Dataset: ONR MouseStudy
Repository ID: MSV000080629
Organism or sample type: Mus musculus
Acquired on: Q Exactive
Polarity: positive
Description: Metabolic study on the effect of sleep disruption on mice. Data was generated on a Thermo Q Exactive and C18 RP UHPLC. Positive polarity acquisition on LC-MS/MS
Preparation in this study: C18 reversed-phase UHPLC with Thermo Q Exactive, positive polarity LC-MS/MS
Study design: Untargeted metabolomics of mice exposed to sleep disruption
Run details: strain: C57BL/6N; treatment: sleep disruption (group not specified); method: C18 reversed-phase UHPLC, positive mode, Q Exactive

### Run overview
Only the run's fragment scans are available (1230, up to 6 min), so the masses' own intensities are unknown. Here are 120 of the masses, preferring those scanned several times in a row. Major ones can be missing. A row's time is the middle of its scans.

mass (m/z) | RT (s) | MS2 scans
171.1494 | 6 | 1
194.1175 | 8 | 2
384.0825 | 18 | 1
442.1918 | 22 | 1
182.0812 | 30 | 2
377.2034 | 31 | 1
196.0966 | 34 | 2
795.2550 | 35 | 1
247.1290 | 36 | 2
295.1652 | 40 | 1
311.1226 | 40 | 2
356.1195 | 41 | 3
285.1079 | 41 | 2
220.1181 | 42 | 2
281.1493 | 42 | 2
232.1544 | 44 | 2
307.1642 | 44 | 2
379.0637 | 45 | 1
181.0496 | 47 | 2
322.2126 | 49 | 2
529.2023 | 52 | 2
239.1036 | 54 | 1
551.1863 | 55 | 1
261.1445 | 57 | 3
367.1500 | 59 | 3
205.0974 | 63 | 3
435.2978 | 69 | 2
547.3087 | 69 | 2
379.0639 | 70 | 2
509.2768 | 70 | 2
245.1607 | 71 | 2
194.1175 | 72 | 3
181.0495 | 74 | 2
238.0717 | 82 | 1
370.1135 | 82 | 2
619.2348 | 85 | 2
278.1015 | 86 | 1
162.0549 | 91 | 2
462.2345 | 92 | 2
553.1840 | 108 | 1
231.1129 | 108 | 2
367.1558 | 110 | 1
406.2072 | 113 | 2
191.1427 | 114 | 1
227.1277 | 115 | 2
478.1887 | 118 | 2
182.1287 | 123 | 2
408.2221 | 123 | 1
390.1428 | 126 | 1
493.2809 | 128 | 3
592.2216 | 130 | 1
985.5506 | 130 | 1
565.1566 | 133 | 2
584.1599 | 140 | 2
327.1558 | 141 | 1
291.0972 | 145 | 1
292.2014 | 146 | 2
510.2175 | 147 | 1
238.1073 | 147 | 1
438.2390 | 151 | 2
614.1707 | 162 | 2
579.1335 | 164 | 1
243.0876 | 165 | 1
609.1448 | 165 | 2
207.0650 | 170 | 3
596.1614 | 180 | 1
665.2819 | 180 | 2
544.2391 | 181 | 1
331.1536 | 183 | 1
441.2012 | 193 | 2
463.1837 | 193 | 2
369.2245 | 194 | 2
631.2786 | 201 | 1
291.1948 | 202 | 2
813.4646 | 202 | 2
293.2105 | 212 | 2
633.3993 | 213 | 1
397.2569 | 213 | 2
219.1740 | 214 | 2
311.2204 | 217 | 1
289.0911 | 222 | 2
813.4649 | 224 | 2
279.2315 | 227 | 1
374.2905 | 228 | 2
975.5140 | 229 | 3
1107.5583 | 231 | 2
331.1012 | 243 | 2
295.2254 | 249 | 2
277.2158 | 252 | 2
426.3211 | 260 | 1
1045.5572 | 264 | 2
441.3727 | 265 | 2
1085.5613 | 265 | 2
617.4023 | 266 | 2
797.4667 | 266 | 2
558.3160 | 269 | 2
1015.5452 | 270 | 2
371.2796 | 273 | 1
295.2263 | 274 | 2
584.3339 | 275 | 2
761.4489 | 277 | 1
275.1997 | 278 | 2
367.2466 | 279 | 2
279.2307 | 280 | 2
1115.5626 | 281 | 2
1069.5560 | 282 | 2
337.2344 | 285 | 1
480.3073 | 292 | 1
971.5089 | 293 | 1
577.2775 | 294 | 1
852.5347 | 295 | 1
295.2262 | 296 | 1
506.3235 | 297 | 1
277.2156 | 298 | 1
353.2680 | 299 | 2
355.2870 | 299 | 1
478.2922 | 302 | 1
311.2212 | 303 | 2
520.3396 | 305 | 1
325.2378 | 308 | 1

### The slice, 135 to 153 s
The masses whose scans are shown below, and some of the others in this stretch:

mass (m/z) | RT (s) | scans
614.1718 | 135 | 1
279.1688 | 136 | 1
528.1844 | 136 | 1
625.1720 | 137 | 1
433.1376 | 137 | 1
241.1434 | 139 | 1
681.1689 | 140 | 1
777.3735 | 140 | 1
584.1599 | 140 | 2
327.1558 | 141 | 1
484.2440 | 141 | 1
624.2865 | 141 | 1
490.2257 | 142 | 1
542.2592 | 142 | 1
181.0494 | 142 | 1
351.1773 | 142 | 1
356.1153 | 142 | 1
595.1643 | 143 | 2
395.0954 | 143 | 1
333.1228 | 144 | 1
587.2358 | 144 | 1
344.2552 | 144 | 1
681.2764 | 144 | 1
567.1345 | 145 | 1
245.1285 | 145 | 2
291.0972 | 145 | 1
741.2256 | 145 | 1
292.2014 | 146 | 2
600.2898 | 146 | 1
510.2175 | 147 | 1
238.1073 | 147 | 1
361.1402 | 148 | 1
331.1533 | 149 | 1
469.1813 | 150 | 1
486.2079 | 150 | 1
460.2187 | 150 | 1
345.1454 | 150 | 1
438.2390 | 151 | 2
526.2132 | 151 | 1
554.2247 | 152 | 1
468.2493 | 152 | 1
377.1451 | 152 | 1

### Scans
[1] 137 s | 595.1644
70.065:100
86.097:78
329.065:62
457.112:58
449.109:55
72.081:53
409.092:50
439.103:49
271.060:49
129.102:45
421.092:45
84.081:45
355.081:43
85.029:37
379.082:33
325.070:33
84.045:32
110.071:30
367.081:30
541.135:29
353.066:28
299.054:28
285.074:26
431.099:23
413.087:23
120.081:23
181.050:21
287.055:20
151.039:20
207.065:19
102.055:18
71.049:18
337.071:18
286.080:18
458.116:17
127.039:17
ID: Losses from the precursor: 3 H2O to 541.135, C6H10O4 to 449.109, C12H20O10 to 271.060. Low-mass fragments fit 120.081 C8H10N+, 102.055 C4H8NO2+, 86.097 C5H12N+, 85.029 C4H5O2+, 84.081 C5H10N+, 84.045 C4H6NO+, 72.081 C4H10N+, 71.049 C4H7O+, 70.065 C4H8N+. Commonly read as 120.081 (phenylalanine immonium), 86.097 (leucine or isoleucine immonium), 84.081 (lysine or pipecolate immonium), though other structures fit. No formula scored well. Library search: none.

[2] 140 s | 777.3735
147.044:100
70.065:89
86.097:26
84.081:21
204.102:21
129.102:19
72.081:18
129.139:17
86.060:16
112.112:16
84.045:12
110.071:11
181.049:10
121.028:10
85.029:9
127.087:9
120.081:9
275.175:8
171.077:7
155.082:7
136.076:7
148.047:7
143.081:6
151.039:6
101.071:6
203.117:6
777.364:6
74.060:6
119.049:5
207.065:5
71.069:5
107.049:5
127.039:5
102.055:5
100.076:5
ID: Low-mass fragments fit 143.081 C6H11N2O2+, 129.139 C7H17N2+, 120.081 C8H10N+, 112.112 C7H14N+, 101.071 C4H9N2O+, 86.097 C5H12N+, 86.060 C4H8NO+, 85.029 C4H5O2+, 84.081 C5H10N+, 84.045 C4H6NO+, 74.060 C3H8NO+, 72.081 C4H10N+, 70.065 C4H8N+. Commonly read as 86.097 (leucine or isoleucine immonium), 84.081 (lysine or pipecolate immonium), 70.065 (proline immonium), though other structures fit. No formula scored well. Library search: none.

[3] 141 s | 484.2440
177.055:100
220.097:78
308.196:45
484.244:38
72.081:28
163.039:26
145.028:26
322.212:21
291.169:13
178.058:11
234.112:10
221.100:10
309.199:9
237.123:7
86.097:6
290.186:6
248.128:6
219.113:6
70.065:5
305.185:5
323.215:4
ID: [M+H]+ of C26H33N3O6. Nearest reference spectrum Caffeoyl,feruloyl-spermidine, COc1cc(C=CC(=O)NCCCCNCCCNC(=O)C=Cc2ccc(O)c(O)c2)ccc1O; the fit is partial, so an isomer is as likely. Class: Phenylpropanoids and polyketides > Cinnamic acids and derivatives.
Annotated peaks:
- 163.039: C9H7O3+
- 177.055: C10H9O3+
- 220.097: C12H14NO3+
- 248.128: C14H18NO3+
- 291.169: C16H23N2O3+
- 308.196: C16H26N3O3+
- 322.212: C17H28N3O3+
- 484.244: precursor

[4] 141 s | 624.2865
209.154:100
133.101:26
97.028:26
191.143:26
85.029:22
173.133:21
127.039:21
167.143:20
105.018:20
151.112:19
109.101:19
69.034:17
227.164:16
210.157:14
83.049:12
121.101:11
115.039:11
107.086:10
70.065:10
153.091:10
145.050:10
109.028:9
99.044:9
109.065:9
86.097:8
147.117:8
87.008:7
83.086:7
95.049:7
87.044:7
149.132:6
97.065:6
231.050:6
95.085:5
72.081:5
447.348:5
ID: [M+NH4]+ of C27H42O15; a weak lead is CC(CCC1C(CO)=CC(=O)CC1(C)C)OC1OC(COC(=O)CC(=O)O)C(O)C(O)C1OC1OCC(O)(CO)C1O or something close to it.
Structure candidates for C27H42O15 [M+NH4]+, most likely first:
- CC(CCC1C(CO)=CC(=O)CC1(C)C)OC1OC(COC(=O)CC(=O)O)C(O)C(O)C1OC1OCC(O)(CO)C1O (0.23)
- other (0.77)
Annotated peaks:
- 69.034: C4H5O+
- 83.049: C5H7O+
- 83.086: C6H11+
- 85.029: C4H5O2+
- 87.008: C3H3O3+
- 87.044: C4H7O2+
- 95.049: C6H7O+
- 95.085: C7H11+
- 97.028: C5H5O2+
- 97.065: C6H9O+
- 99.044: C5H7O2+
- 105.018: C3H5O4+
- 107.086: C8H11+
- 109.028: C6H5O2+
- 109.065: C7H9O+
- 109.101: C8H13+
- 115.039: C5H7O3+
- 121.101: C9H13+
- 127.039: C6H7O3+
- 133.101: C10H13+
- 145.050: C6H9O4+
- 147.117: C11H15+
- 149.132: C11H17+
- 151.112: C10H15O+
- 153.091: C9H13O2+
- 167.143: C11H19O+
- 173.133: C13H17+
- 191.143: C13H19O+
- 209.154: C13H21O2+
- 227.164: C13H23O3+
- 231.050: C9H11O7+

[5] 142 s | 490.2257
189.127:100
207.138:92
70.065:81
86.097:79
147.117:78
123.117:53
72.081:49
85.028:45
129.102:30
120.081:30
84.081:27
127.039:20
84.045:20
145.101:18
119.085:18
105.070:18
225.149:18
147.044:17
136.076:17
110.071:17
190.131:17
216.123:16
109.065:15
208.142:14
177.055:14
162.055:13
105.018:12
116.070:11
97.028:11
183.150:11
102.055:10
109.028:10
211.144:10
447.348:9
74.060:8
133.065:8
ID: The ion is C22H36NO11+.
Annotated peaks:
- 85.028: C4H5O2+
- 97.028: C5H5O2+
- 105.018: C3H5O4+
- 105.070: C8H9+
- 109.028: C6H5O2+
- 109.065: C7H9O+
- 119.085: C9H11+
- 123.117: C9H15+
- 127.039: C6H7O3+
- 133.065: C9H9O+
- 145.101: C11H13+
- 147.044: C9H7O2+
- 147.117: C11H15+
- 162.055: C9H8NO2+
- 177.055: C10H9O3+
- 189.127: C13H17O+
- 207.138: C13H19O2+
- 216.123: C10H18NO4+
- 225.149: C13H21O3+

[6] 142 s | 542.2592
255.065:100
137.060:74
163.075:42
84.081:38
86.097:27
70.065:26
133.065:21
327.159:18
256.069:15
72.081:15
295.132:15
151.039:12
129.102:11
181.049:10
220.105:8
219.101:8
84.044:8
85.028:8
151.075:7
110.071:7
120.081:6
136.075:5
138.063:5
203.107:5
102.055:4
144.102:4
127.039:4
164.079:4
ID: The ion is C26H40NO11+.
Annotated peaks:
- 85.028: C4H5O2+
- 127.039: C6H7O3+
- 133.065: C9H9O+
- 137.060: C8H9O2+
- 151.039: C8H7O3+
- 151.075: C9H11O2+
- 163.075: C10H11O2+
- 181.049: C9H9O4+
- 203.107: C13H15O2+
- 219.101: C13H15O3+
- 255.065: C15H11O4+
- 295.132: C19H19O3+

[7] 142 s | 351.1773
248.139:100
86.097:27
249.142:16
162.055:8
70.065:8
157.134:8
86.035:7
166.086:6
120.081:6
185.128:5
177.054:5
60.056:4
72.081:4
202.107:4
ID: Low-mass fragments fit 157.134 C8H17N2O+, 120.081 C8H10N+, 86.097 C5H12N+, 70.065 C4H8N+. Commonly read as 86.097 (leucine or isoleucine immonium), though other structures fit. Ranked ion formulas (unconfirmed): C15H23N6O4+ 0.34. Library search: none.

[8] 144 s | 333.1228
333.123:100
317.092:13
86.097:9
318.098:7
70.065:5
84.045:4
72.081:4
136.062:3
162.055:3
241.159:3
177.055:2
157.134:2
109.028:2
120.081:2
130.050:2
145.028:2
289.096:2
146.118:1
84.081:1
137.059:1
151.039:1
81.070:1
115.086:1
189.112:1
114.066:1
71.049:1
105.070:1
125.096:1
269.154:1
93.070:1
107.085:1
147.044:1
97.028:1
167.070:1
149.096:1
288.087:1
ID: Tentative composition C20H17N2O3+.
Annotated peaks:
- 70.065: C4H8N+
- 71.049: C4H7O+
- 81.070: C6H9+
- 84.045: C4H6NO+
- 93.070: C7H9+
- 97.028: C5H5O2+
- 105.070: C8H9+
- 107.085: C8H11+
- 109.028: C6H5O2+
- 120.081: C8H10N+
- 130.050: C5H8NO3+
- 137.059: C8H9O2+
- 145.028: C9H5O2+
- 147.044: C9H7O2+
- 151.039: C8H7O3+
- 162.055: C9H8NO2+
- 167.070: C9H11O3+
- 177.055: C10H9O3+
- 289.096: C18H13N2O2+ (C2H4O lost)
- 317.092: C19H13N2O3+ (CH4 lost)
- 333.123: precursor

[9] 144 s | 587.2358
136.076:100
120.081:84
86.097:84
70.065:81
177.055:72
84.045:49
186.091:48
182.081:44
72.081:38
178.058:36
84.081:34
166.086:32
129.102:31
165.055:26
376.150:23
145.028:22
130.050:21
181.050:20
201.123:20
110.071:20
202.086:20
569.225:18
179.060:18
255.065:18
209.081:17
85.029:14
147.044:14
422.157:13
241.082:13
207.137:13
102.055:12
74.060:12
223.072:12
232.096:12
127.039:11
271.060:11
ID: Likely formula C28H34N4O10 ([M+H]+, ion C28H35N4O10+).
Annotated peaks:
- 70.065: C4H8N+
- 72.081: C4H10N+
- 74.060: C3H8NO+
- 84.045: C4H6NO+
- 84.081: C5H10N+
- 85.029: C4H5O2+
- 86.097: C5H12N+
- 102.055: C4H8NO2+
- 110.071: C5H8N3+
- 120.081: C8H10N+
- 127.039: C6H7O3+
- 129.102: C6H13N2O+
- 130.050: C5H8NO3+
- 136.076: C8H10NO+
- 145.028: C9H5O2+
- 147.044: C9H7O2+
- 165.055: C9H9O3+
- 166.086: C9H12NO2+
- 177.055: C10H9O3+
- 181.050: C9H9O4+
- 182.081: C9H12NO3+
- 186.091: C12H12NO+
- 201.123: C9H17N2O3+
- 202.086: C12H12NO2+
- 207.137: C13H19O2+
- 223.072: C10H11N2O4+
- 232.096: C13H14NO3+
- 241.082: C10H13N2O5+
- 376.150: C18H22N3O6+
- 422.157: C19H24N3O8+
- 569.225: C28H33N4O9+ (H2O lost)

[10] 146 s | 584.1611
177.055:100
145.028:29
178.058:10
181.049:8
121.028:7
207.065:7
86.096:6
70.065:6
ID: Tentative composition C25H30NO15+.
Structure candidates for C25H26O15 [M+NH4]+, most likely first:
- COc1cc(C=CC(=O)OC(C(=O)O)C(O)C(O)C(OC(=O)c2cc(OC)c(O)c(OC)c2)C(=O)O)ccc1O (in silico) (0.09)
- COc1cc(C=CC(=O)OC(C(O)C(=O)O)C(O)C(OC(=O)c2cc(OC)c(O)c(OC)c2)C(=O)O)ccc1O (in silico) (0.04)
- other (0.87)
Annotated peaks:
- 121.028: C7H5O2+
- 145.028: C9H5O2+
- 177.055: C10H9O3+
- 181.049: C9H9O4+
- 207.065: C11H11O4+

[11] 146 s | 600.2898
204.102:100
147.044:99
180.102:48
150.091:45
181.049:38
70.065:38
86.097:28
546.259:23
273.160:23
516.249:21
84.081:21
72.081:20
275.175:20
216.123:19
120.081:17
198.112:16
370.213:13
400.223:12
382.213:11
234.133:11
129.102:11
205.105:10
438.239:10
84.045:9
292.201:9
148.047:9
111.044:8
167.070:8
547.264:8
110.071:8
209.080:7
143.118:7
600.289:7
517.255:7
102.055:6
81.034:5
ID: Likely formula C31H41N3O9 ([M+H]+, ion C31H42N3O9+).
Structure candidates for C31H41N3O9 [M+H]+, most likely first:
- O=C(C=Cc1ccc(O)cc1)NCCCN(CCCCNCC(=O)C(O)C(O)C(O)CO)C(=O)C=Cc1ccc(O)cc1 (in silico) (0.14)
- other (0.86)
Annotated peaks:
- 70.065: C4H8N+
- 72.081: C4H10N+
- 81.034: C5H5O+
- 84.045: C4H6NO+
- 84.081: C5H10N+
- 86.097: C5H12N+
- 102.055: C4H8NO2+
- 110.071: C5H8N3+
- 111.044: C6H7O2+
- 120.081: C8H10N+
- 129.102: C6H13N2O+
- 143.118: C7H15N2O+
- 147.044: C9H7O2+
- 150.091: C9H12NO+
- 167.070: C9H11O3+
- 180.102: C10H14NO2+
- 181.049: C9H9O4+
- 198.112: C10H16NO3+
- 204.102: C12H14NO2+
- 209.080: C11H13O4+
- 216.123: C10H18NO4+
- 234.133: C10H20NO5+
- 273.160: C16H21N2O2+
- 275.175: C16H23N2O2+
- 292.201: C16H26N3O2+
- 370.213: C21H28N3O3+
- 382.213: C22H28N3O3+
- 400.223: C22H30N3O4+
- 438.239: C25H32N3O4+
- 516.249: C30H34N3O5+
- 546.259: C31H36N3O6+ (3 H2O lost)
- 600.289: precursor

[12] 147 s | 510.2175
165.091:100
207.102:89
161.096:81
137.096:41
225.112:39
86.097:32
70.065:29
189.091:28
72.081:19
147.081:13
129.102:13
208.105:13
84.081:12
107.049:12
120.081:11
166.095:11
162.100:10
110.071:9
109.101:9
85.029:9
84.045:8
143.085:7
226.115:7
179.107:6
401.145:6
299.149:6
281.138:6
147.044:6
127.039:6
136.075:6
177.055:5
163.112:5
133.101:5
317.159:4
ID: The ion is C21H36NO13+.
Annotated peaks:
- 85.029: C4H5O2+
- 107.049: C7H7O+
- 109.101: C8H13+
- 127.039: C6H7O3+
- 133.101: C10H13+
- 137.096: C9H13O+
- 143.085: C11H11+
- 147.044: C9H7O2+
- 147.081: C10H11O+
- 161.096: C11H13O+
- 163.112: C11H15O+
- 165.091: C10H13O2+
- 177.055: C10H9O3+
- 179.107: C11H15O2+
- 189.091: C12H13O2+
- 207.102: C12H15O3+
- 225.112: C12H17O4+
- 281.138: C15H21O5+
- 299.149: C15H23O6+
- 317.159: C15H25O7+
- 401.145: C18H25O10+

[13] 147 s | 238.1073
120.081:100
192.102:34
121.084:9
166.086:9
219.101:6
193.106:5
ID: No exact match. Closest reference: a known compound, C=CC(=O)NC(Cc1ccccc1)C(=O)O ([M+H]+ 220.0968), shifted by +18.0106 (+H2O). (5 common, 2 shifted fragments) Ion formula C12H16NO4+. The link is tentative.
Annotated peaks:
- 120.081: C8H10N+
- 166.086: C9H12NO2+ (C3H4O2 lost)
- 192.102: C11H14NO2+ (CH2O2 lost)

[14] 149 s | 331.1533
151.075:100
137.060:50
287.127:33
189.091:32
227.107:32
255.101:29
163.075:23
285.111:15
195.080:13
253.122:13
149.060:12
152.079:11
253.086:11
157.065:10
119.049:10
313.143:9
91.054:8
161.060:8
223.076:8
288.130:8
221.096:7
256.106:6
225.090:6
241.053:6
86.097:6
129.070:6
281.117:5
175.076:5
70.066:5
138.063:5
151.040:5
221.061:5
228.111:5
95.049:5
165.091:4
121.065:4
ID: The ion is C19H23O5+.
Annotated peaks:
- 91.054: C7H7+
- 95.049: C6H7O+
- 119.049: C8H7O+
- 121.065: C8H9O+
- 129.070: C10H9+
- 137.060: C8H9O2+
- 149.060: C9H9O2+
- 151.075: C9H11O2+
- 157.065: C11H9O+
- 161.060: C10H9O2+
- 163.075: C10H11O2+
- 165.091: C10H13O2+
- 175.076: C11H11O2+
- 189.091: C12H13O2+
- 195.080: C14H11O+
- 221.096: C16H13O+
- 225.090: C15H13O2+
- 227.107: C15H15O2+
- 253.086: C16H13O3+
- 253.122: C17H17O2+ (C2H6O3 lost)
- 255.101: C16H15O3+ (C3H8O2 lost)
- 281.117: C18H17O3+
- 285.111: C17H17O4+ (C2H6O lost)
- 287.127: C17H19O4+ (C2H4O lost)
- 313.143: C19H21O4+ (H2O lost)

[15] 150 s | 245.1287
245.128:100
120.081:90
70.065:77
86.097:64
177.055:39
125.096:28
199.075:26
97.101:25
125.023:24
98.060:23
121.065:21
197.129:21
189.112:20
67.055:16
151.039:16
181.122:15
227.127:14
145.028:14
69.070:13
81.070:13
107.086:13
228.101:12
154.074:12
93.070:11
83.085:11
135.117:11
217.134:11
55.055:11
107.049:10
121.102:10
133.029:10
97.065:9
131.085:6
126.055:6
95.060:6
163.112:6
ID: Likely cyclo(L-Phe-D-Pro), O=C1NC(Cc2ccccc2)C(=O)N2CCCC12 or a close isomer (C14H16N2O2, [M+H]+). Class: Carboxylic acids and derivatives.
Annotated peaks:
- 55.055: C4H7+
- 67.055: C5H7+
- 69.070: C5H9+
- 70.065: C4H8N+
- 81.070: C6H9+
- 83.085: C6H11+
- 86.097: C5H12N+
- 93.070: C7H9+
- 95.060: C5H7N2+
- 97.065: C6H9O+
- 97.101: C7H13+
- 98.060: C5H8NO+
- 107.049: C7H7O+
- 107.086: C8H11+
- 120.081: C8H10N+
- 121.065: C8H9O+
- 121.102: C9H13+
- 125.096: C8H13O+
- 126.055: C6H8NO2+
- 131.085: C10H11+
- 133.029: C8H5O2+
- 135.117: C10H15+
- 145.028: C9H5O2+
- 154.074: C7H10N2O2+•
- 163.112: C11H15O+ (C3H2N2O lost)
- 199.075: C13H11O2+ (CH6N2 lost)
- 217.134: C13H17N2O+ (CO lost)
- 228.101: C14H14NO2+ (NH3 lost)
- 245.128: precursor

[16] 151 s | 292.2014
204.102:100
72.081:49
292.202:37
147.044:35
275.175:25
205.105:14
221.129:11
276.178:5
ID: Level 3: related to the [M+H]+ ion of a known compound, NCCCCNCCCNC(=O)C=Cc1ccccc1, with +O (+15.9949 Da). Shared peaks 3, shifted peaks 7. So [M+H]+ of C16H25N3O2. Most simply an extra oxygen (hydroxylated or oxidized form), position undetermined.
Annotated peaks:
- 72.081: C4H10N+
- 147.044: C9H7O2+
- 204.102: C12H14NO2+ (C4H12N2 lost)
- 221.129: C12H17N2O2+ (C4H9N lost)
- 275.175: C16H23N2O2+ (NH3 lost)
- 292.202: precursor

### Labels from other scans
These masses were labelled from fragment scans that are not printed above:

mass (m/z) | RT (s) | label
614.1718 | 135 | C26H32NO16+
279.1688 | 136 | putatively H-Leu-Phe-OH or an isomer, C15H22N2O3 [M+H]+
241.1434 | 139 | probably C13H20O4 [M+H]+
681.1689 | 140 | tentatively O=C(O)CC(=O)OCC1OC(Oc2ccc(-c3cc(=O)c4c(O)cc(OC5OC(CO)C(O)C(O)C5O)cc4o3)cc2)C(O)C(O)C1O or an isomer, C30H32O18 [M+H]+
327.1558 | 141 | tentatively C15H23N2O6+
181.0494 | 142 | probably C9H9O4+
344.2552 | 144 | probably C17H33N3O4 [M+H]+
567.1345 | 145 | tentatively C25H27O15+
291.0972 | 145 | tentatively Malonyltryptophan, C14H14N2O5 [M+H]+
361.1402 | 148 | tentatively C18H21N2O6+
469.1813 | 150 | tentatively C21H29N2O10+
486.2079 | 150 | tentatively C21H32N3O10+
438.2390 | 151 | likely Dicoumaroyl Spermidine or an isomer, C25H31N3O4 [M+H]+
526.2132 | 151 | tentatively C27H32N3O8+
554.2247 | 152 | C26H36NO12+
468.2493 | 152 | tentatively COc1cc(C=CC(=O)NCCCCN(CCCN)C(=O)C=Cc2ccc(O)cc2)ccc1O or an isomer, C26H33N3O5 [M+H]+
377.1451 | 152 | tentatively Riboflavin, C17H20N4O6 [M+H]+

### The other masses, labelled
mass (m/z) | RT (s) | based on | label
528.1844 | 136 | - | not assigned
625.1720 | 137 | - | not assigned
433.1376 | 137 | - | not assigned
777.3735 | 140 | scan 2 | not assigned
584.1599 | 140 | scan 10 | tentatively C25H30NO15+
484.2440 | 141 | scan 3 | tentatively Caffeoyl,feruloyl-spermidine or an isomer, C26H33N3O6 [M+H]+
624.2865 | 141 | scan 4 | tentatively CC(CCC1C(CO)=CC(=O)CC1(C)C)OC1OC(COC(=O)CC(=O)O)C(O)C(O)C1OC1OCC(O)(CO)C1O or an isomer, C27H42O15 [M+NH4]+
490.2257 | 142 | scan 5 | C22H36NO11+
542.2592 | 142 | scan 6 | C26H40NO11+
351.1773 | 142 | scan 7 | not assigned
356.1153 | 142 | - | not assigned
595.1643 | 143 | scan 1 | not assigned
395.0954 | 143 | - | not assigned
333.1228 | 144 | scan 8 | tentatively C20H17N2O3+
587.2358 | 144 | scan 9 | probably C28H34N4O10 [M+H]+
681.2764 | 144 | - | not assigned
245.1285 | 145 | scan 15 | likely cyclo(L-Phe-D-Pro) or an isomer, C14H16N2O2 [M+H]+
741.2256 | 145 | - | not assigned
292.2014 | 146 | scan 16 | probably C16H25N3O2 [M+H]+
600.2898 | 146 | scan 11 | probably C31H41N3O9 [M+H]+
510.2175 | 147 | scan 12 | C21H36NO13+
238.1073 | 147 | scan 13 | C12H16NO4+
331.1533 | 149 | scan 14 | C19H23O5+
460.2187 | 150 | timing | probably [M+Na]+ of the molecule that gives 438.2390 (likely Dicoumaroyl Spermidine or an isomer)
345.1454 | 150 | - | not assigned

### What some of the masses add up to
- At 151 s, 2 masses probably come from one molecule, likely Dicoumaroyl Spermidine or an isomer (C25H31N3O4): 438.2390 [M+H]+ and 460.2187 [M+Na]+.